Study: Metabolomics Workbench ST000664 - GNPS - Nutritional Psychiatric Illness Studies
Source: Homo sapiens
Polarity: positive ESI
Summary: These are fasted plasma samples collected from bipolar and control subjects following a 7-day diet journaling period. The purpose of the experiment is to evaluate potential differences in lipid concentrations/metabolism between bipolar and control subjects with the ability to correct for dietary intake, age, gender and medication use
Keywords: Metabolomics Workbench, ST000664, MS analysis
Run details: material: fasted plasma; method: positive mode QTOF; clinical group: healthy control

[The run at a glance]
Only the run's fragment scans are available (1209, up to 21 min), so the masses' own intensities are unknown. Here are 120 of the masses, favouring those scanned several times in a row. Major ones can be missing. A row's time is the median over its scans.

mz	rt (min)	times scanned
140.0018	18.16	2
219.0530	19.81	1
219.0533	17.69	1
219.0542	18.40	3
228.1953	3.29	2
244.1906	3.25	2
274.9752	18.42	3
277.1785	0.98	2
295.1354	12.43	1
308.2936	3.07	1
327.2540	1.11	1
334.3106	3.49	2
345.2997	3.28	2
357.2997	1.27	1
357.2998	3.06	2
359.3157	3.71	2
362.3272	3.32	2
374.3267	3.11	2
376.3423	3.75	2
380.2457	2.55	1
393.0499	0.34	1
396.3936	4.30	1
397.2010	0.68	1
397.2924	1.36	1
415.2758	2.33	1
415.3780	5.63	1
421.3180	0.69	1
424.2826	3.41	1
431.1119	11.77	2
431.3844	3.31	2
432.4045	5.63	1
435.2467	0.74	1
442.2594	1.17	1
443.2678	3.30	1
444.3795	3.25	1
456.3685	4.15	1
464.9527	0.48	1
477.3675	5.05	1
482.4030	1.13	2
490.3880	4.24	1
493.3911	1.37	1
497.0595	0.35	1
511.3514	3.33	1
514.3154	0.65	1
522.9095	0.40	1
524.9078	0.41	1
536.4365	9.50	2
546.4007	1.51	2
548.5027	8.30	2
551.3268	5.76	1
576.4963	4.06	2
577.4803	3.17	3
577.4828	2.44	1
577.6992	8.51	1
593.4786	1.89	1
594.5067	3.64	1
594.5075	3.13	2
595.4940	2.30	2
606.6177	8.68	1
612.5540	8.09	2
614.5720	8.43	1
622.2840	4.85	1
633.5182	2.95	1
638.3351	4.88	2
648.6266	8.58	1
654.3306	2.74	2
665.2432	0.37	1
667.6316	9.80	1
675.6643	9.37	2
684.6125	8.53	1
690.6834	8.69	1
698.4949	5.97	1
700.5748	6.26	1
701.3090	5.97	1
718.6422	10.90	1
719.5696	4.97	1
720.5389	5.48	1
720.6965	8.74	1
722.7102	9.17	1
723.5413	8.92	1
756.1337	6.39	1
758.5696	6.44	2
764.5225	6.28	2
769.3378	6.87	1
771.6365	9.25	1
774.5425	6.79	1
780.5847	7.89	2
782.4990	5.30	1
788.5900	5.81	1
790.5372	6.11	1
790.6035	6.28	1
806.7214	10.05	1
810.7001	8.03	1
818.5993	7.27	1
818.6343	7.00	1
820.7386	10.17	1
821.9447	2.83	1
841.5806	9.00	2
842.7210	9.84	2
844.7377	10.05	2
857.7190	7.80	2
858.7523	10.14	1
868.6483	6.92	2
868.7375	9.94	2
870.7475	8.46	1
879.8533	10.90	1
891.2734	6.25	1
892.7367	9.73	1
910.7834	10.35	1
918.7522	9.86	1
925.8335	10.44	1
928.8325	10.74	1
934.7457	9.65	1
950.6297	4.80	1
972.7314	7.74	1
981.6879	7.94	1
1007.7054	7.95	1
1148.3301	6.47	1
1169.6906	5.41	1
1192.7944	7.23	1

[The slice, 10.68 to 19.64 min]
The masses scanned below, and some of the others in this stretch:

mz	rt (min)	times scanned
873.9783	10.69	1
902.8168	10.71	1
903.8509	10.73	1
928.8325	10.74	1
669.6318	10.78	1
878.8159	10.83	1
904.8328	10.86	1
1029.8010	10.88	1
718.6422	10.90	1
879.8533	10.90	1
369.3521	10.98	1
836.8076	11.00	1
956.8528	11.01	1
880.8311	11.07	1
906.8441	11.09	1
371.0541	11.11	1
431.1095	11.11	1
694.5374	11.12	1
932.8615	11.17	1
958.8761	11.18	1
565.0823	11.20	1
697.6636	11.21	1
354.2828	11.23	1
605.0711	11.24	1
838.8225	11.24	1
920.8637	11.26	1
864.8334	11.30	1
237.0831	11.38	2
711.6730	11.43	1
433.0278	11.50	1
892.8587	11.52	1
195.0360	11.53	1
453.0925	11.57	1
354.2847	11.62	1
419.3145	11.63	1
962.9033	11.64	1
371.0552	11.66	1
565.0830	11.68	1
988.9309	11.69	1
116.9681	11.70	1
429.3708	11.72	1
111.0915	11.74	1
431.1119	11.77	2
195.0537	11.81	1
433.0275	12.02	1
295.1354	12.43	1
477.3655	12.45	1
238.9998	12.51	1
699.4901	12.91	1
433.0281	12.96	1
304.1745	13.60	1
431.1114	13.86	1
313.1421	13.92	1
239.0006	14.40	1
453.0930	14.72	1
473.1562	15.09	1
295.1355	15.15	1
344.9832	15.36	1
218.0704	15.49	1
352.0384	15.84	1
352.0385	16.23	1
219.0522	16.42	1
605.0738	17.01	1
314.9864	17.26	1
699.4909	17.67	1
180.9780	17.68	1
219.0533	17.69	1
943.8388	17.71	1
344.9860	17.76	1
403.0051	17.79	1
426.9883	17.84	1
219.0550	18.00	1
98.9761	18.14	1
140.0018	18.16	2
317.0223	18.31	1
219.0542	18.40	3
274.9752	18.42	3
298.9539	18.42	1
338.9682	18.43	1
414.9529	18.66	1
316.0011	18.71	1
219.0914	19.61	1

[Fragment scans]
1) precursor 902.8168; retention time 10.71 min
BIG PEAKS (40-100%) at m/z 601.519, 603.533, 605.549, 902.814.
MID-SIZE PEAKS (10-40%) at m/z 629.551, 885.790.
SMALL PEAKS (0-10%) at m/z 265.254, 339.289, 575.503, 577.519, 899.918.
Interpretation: [M+NH4]+ of TG 54:3, C57H104O6 (rule-based lipid annotation).
Peak formulas, by exact mass:
  902.814: precursor
  885.790: C57H105O6+ loss of NH3
  629.551: C41H73O4+
  605.549: C39H73O4+
  603.533: C39H71O4+
  601.519: C39H69O4+
  577.519: C37H69O4+
  575.503: C37H67O4+

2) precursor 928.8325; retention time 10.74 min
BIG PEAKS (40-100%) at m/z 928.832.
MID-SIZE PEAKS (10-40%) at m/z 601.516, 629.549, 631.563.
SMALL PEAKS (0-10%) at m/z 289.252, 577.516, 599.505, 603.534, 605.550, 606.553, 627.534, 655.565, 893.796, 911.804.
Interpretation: [M+NH4]+ of TG 56:4, C59H106O6 (rule-based lipid annotation).
Peak formulas, by exact mass:
  928.832: precursor
  911.804: C59H107O6+ loss of NH3
  893.796: C59H105O5+ loss of H2O + NH3
  655.565: C43H75O4+
  631.563: C41H75O4+
  629.549: C41H73O4+
  627.534: C41H71O4+
  605.550: C39H73O4+
  603.534: C39H71O4+
  601.516: C39H69O4+
  599.505: C39H67O4+
  577.516: C37H69O4+

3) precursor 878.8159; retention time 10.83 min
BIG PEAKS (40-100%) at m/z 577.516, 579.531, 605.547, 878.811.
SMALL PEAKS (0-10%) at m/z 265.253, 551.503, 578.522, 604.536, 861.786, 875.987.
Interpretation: triacylglycerol; TG 52:1; C55H104O6; [M+NH4]+.
Peak formulas, by exact mass:
  878.811: precursor
  861.786: C55H105O6+ loss of NH3
  605.547: C39H73O4+
  577.516: C37H69O4+
  551.503: C35H67O4+

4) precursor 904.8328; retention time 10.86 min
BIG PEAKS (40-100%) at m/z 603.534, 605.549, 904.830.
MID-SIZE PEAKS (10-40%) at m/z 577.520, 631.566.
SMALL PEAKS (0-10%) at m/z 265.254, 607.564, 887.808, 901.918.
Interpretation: [M+NH4]+ of TG 54:2, C57H106O6 (rule-based lipid annotation).
Peak formulas, by exact mass:
  904.830: precursor
  887.808: C57H107O6+ loss of NH3
  631.566: C41H75O4+
  607.564: C39H75O4+
  605.549: C39H73O4+
  603.534: C39H71O4+
  577.520: C37H69O4+
  265.254: C18H33O+

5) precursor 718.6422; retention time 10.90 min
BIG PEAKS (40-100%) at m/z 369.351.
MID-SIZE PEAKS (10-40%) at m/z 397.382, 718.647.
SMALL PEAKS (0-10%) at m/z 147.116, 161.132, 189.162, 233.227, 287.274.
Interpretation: Likely the lipid CE 22:4 (C49H80O2, [M+NH4]+).
Peak formulas, by exact mass:
  718.647: precursor
  397.382: C29H49+
  369.351: C27H45+

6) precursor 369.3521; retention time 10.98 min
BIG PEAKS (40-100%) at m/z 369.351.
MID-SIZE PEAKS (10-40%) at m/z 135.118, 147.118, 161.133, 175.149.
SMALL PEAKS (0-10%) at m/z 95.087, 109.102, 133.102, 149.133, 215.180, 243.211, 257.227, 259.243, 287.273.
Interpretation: Ion formula C27H45+; adduct and structure open. Class: Steroids and steroid derivatives.
Peak formulas, by exact mass:
  369.351: precursor
  287.273: C21H35+ loss of C6H10
  259.243: C19H31+ loss of C8H14
  257.227: C19H29+ loss of C8H16
  243.211: C18H27+ loss of C9H18
  215.180: C16H23+ loss of C11H22
  175.149: C13H19+ loss of C14H26
  161.133: C12H17+
  149.133: C11H17+
  147.118: C11H15+
  135.118: C10H15+
  133.102: C10H13+
  109.102: C8H13+

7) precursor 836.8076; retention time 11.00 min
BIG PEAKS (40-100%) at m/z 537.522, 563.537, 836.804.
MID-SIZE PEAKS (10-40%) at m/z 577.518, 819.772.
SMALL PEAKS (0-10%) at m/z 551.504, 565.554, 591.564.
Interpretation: Ion formula probably C53H106NO5+.
Peak formulas, by exact mass:
  836.804: precursor
  565.554: C37H73O3+
  563.537: C37H71O3+
  551.504: C35H67O4+
  537.522: C35H69O3+

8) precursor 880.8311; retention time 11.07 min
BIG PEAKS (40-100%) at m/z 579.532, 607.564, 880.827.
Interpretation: [M+NH4]+ of TG 52:0, C55H106O6 (rule-based lipid annotation).
Peak formulas, by exact mass:
  880.827: precursor
  607.564: C39H75O4+
  579.532: C37H71O4+

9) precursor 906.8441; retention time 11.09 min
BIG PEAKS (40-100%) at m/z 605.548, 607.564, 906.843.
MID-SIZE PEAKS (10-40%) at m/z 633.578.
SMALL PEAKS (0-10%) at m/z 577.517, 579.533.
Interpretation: Lipid: TG 54:1 (C57H108O6, [M+NH4]+).
Peak formulas, by exact mass:
  906.843: precursor
  633.578: C41H77O4+
  607.564: C39H75O4+
  605.548: C39H73O4+
  577.517: C37H69O4+

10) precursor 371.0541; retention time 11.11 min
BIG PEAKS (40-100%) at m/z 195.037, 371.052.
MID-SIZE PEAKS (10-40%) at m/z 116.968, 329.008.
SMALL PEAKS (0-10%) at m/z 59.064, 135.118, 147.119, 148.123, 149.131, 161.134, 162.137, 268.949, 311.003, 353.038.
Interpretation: Likely metal adduct ion. A better scan would help confirm this.

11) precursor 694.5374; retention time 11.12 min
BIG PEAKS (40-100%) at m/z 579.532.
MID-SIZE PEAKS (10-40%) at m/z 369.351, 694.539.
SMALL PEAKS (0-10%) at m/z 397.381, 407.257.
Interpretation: Ion formula probably C37H77NO8P+.

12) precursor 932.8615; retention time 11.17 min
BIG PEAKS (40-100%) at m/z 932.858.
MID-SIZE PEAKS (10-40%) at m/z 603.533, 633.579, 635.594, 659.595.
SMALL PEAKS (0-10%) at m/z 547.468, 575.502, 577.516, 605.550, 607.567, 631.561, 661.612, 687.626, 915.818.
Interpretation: Level 3: TG 56:2 | C59H110O6 | [M+NH4]+. Only the total of carbons and double bonds is known.
Peak formulas, by exact mass:
  932.858: precursor
  687.626: C45H83O4+
  661.612: C43H81O4+
  659.595: C43H79O4+
  635.594: C41H79O4+
  633.579: C41H77O4+
  605.550: C39H73O4+
  603.533: C39H71O4+
  577.516: C37H69O4+
  575.502: C37H67O4+

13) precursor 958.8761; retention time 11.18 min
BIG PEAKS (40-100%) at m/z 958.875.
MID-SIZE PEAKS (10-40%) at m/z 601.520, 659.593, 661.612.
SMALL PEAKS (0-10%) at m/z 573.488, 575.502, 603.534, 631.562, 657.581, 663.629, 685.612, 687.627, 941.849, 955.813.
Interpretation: triacylglycerol; TG 58:3; C61H112O6; [M+NH4]+.
Peak formulas, by exact mass:
  958.875: precursor
  941.849: C61H113O6+ loss of NH3
  687.627: C45H83O4+
  685.612: C45H81O4+
  661.612: C43H81O4+
  657.581: C43H77O4+
  603.534: C39H71O4+
  601.520: C39H69O4+
  575.502: C37H67O4+
  573.488: C37H65O4+

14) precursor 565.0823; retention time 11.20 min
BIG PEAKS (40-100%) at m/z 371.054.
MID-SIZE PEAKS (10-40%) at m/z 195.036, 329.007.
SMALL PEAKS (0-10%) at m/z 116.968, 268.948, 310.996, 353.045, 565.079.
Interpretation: Ranked ion formulas (unconfirmed): C27H22N2O8PS+ 0.13.

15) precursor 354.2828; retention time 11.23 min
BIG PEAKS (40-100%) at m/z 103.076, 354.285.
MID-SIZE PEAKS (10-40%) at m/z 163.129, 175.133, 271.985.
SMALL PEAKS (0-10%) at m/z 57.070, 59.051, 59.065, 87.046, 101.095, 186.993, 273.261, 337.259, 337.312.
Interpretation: Mass differences fit NH3 to 337.259. By mass alone: 103.076 C5H11O2+.

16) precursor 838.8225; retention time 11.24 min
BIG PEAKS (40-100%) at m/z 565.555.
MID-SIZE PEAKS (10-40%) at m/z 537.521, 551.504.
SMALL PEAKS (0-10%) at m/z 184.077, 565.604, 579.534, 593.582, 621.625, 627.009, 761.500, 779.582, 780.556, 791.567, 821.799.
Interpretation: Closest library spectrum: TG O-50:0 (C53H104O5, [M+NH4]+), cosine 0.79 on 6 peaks; too weak to name it.

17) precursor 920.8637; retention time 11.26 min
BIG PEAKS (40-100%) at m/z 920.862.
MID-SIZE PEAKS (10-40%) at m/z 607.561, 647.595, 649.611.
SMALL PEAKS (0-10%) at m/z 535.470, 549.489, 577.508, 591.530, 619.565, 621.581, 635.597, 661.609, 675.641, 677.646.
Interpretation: triacylglycerol; TG 55:1; C58H110O6; [M+NH4]+.
Peak formulas, by exact mass:
  920.862: precursor
  677.646: C44H85O4+
  661.609: C43H81O4+
  649.611: C42H81O4+
  647.595: C42H79O4+
  635.597: C41H79O4+
  621.581: C40H77O4+
  619.565: C40H75O4+
  577.508: C36H67NO4+•
  549.489: C35H65O4+
  535.470: C34H63O4+

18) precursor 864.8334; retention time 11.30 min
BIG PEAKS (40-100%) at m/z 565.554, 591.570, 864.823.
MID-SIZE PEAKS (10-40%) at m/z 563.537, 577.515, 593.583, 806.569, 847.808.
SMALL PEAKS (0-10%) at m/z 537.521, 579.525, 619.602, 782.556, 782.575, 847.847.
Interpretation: Ion formula probably C55H110NO5+.
Peak formulas, by exact mass:
  847.808: C55H107O5+ loss of NH3
  619.602: C41H79O3+
  591.570: C39H75O3+
  565.554: C37H73O3+
  563.537: C37H71O3+

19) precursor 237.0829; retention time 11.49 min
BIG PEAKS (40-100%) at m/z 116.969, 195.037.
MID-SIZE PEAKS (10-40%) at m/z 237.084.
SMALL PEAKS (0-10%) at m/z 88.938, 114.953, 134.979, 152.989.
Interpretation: Likely inorganic or metal-containing ion.

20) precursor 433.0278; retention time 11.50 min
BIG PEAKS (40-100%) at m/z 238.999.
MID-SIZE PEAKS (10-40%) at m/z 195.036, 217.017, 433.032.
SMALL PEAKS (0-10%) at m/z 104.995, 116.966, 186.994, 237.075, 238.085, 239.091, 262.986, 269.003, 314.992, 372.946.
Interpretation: Ranked ion formulas (unconfirmed): C11H16N4NaO9P2+ 0.16.

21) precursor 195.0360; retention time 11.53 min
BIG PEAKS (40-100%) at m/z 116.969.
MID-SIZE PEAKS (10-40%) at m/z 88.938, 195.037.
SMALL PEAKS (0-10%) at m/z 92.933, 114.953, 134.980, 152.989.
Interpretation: Likely inorganic or metal-containing ion.

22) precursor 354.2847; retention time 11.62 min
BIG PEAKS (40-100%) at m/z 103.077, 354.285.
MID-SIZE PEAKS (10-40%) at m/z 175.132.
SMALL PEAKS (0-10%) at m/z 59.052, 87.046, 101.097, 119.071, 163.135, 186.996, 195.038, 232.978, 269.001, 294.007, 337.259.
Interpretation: By mass alone: 103.077 C5H11O2+, 101.097 C6H13O+.

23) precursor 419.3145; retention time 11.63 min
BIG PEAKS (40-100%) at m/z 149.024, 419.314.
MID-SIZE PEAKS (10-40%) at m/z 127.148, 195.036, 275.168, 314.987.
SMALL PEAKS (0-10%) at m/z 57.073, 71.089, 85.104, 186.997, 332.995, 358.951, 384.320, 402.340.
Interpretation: Ion formula C26H43O4+; adduct and structure open. A better scan would help confirm this.

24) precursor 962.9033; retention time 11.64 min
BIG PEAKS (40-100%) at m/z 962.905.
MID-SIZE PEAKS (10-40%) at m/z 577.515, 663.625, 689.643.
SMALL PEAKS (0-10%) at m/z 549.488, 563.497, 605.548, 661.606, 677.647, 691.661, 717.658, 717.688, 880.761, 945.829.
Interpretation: Ion formula C61H120NO6+; adduct and structure open. Class: Glycerolipids.
Peak formulas, by exact mass:
  962.905: precursor
  691.661: C45H87O4+
  689.643: C45H85O4+
  663.625: C43H83O4+
  661.606: C42H79NO4+•
  605.548: C39H73O4+
  549.488: C35H65O4+

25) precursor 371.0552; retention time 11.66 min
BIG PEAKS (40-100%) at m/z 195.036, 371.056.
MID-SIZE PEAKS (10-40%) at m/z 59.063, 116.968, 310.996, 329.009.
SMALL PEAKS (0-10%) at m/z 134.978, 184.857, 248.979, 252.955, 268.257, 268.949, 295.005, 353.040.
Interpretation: Likely metal adduct ion. A better scan would help confirm this.

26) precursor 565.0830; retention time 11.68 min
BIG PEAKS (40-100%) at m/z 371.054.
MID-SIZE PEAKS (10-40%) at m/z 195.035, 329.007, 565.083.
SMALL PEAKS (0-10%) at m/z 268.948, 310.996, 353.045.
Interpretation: Ranked ion formulas (unconfirmed): C16H27N2O16P2+ 0.10.

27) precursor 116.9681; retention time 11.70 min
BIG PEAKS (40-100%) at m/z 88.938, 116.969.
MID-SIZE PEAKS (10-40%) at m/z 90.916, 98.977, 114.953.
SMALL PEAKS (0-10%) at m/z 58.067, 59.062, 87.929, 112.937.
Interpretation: Likely inorganic or metal-containing ion.

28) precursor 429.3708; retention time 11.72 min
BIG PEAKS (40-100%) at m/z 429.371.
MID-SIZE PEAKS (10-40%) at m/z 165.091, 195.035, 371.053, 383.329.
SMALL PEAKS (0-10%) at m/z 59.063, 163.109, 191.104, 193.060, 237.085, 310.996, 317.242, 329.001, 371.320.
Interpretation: Ion formula C29H49O2+; adduct and structure open. A better scan would help confirm this.

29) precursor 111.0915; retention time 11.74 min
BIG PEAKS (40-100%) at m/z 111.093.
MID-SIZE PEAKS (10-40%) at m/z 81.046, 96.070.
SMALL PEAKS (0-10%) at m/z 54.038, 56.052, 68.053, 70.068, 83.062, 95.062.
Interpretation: Ion formula C6H11N2+; adduct and structure open.

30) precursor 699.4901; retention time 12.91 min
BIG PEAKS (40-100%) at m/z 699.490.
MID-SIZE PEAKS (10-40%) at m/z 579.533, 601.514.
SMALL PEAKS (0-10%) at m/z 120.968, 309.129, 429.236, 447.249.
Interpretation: Likely formula C37H73O8P ([M+Na]+, ion C37H73NaO8P+).
Peak formulas, by exact mass:
  699.490: precursor
  601.514: C37H70NaO4+ loss of H3PO4
  579.533: C35H72NaO4+ loss of C2HO4P
  429.236: C20H39NaO6P+

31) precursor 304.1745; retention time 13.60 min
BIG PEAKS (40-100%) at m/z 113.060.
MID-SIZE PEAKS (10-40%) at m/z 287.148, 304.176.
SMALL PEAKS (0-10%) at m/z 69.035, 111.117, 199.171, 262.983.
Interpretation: Ion formula C14H26NO6+; adduct and structure open.
Peak formulas, by exact mass:
  304.176: precursor
  287.148: C14H23O6+ loss of NH3
  113.060: C6H9O2+ loss of C8H17NO4

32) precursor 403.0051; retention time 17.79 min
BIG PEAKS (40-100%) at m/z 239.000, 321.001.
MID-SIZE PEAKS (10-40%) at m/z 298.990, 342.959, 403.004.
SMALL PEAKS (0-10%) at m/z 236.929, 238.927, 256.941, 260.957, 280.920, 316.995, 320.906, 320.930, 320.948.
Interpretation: Ranked ion formulas (unconfirmed): C8H13N4O11P2+ 0.10.

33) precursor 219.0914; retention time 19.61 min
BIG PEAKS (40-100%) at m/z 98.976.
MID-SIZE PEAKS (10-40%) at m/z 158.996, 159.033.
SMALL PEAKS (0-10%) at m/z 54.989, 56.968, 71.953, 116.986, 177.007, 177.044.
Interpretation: Likely metal adduct ion.

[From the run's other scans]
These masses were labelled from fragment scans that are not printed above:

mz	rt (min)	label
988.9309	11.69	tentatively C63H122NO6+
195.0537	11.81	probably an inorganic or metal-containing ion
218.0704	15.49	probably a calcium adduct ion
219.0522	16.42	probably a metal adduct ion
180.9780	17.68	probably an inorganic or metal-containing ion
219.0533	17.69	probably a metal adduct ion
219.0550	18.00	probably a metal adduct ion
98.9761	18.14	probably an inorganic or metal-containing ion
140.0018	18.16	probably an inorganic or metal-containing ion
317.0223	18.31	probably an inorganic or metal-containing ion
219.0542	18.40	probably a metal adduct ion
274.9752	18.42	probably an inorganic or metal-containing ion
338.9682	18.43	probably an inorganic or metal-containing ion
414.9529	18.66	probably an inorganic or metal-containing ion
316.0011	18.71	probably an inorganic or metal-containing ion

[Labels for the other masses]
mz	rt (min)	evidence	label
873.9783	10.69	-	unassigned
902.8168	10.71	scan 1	TG 54:3, C57H104O6 [M+NH4]+
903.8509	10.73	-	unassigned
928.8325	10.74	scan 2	TG 56:4, C59H106O6 [M+NH4]+
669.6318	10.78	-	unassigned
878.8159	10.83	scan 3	TG 52:1, C55H104O6 [M+NH4]+
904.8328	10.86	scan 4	TG 54:2, C57H106O6 [M+NH4]+
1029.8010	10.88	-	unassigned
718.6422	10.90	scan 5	likely CE 22:4, C49H80O2 [M+NH4]+
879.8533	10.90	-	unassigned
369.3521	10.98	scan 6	C27H45+
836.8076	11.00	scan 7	tentatively C53H106NO5+
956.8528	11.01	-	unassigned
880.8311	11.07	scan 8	TG 52:0, C55H106O6 [M+NH4]+
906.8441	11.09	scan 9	TG 54:1, C57H108O6 [M+NH4]+
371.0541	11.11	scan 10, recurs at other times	probably a metal adduct ion (perhaps background, or a peak's tail)
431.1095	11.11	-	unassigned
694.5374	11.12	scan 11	tentatively C37H77NO8P+
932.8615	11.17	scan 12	TG 56:2, C59H110O6 [M+NH4]+
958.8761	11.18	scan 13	TG 58:3, C61H112O6 [M+NH4]+
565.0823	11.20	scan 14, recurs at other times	unassigned (perhaps background, or a peak's tail)
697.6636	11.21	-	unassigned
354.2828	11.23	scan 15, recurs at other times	unassigned (perhaps background, or a peak's tail)
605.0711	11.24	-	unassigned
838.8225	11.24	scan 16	unassigned
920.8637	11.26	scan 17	TG 55:1, C58H110O6 [M+NH4]+
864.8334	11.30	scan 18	tentatively C55H110NO5+
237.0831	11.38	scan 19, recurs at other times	probably an inorganic or metal-containing ion (perhaps background, or a peak's tail)
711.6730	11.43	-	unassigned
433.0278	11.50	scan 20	unassigned
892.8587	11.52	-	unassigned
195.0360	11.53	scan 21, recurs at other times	probably an inorganic or metal-containing ion (perhaps background, or a peak's tail)
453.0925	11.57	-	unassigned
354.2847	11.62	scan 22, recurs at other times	unassigned (perhaps background, or a peak's tail)
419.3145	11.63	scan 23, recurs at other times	probably C26H43O4+ (perhaps background, or a peak's tail)
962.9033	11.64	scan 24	C61H120NO6+
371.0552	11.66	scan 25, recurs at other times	probably a metal adduct ion (perhaps background, or a peak's tail)
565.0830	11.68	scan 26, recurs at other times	unassigned (perhaps background, or a peak's tail)
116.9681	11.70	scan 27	probably an inorganic or metal-containing ion
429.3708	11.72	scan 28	probably C29H49O2+
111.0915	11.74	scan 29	probably C6H11N2+
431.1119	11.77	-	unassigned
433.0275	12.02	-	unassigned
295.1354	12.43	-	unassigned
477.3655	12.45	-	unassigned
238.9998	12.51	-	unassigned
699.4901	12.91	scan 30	probably C37H73O8P [M+Na]+
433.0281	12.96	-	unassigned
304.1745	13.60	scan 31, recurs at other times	C14H26NO6+ (perhaps background, or a peak's tail)
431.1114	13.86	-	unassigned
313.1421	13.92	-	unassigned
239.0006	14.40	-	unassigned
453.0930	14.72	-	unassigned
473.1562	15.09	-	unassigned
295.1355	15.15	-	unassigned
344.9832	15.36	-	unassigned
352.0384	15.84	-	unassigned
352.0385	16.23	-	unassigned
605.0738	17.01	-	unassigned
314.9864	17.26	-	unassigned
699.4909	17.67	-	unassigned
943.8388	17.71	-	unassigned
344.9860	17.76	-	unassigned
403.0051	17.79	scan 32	unassigned
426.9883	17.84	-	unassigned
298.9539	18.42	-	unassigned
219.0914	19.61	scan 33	probably a metal adduct ion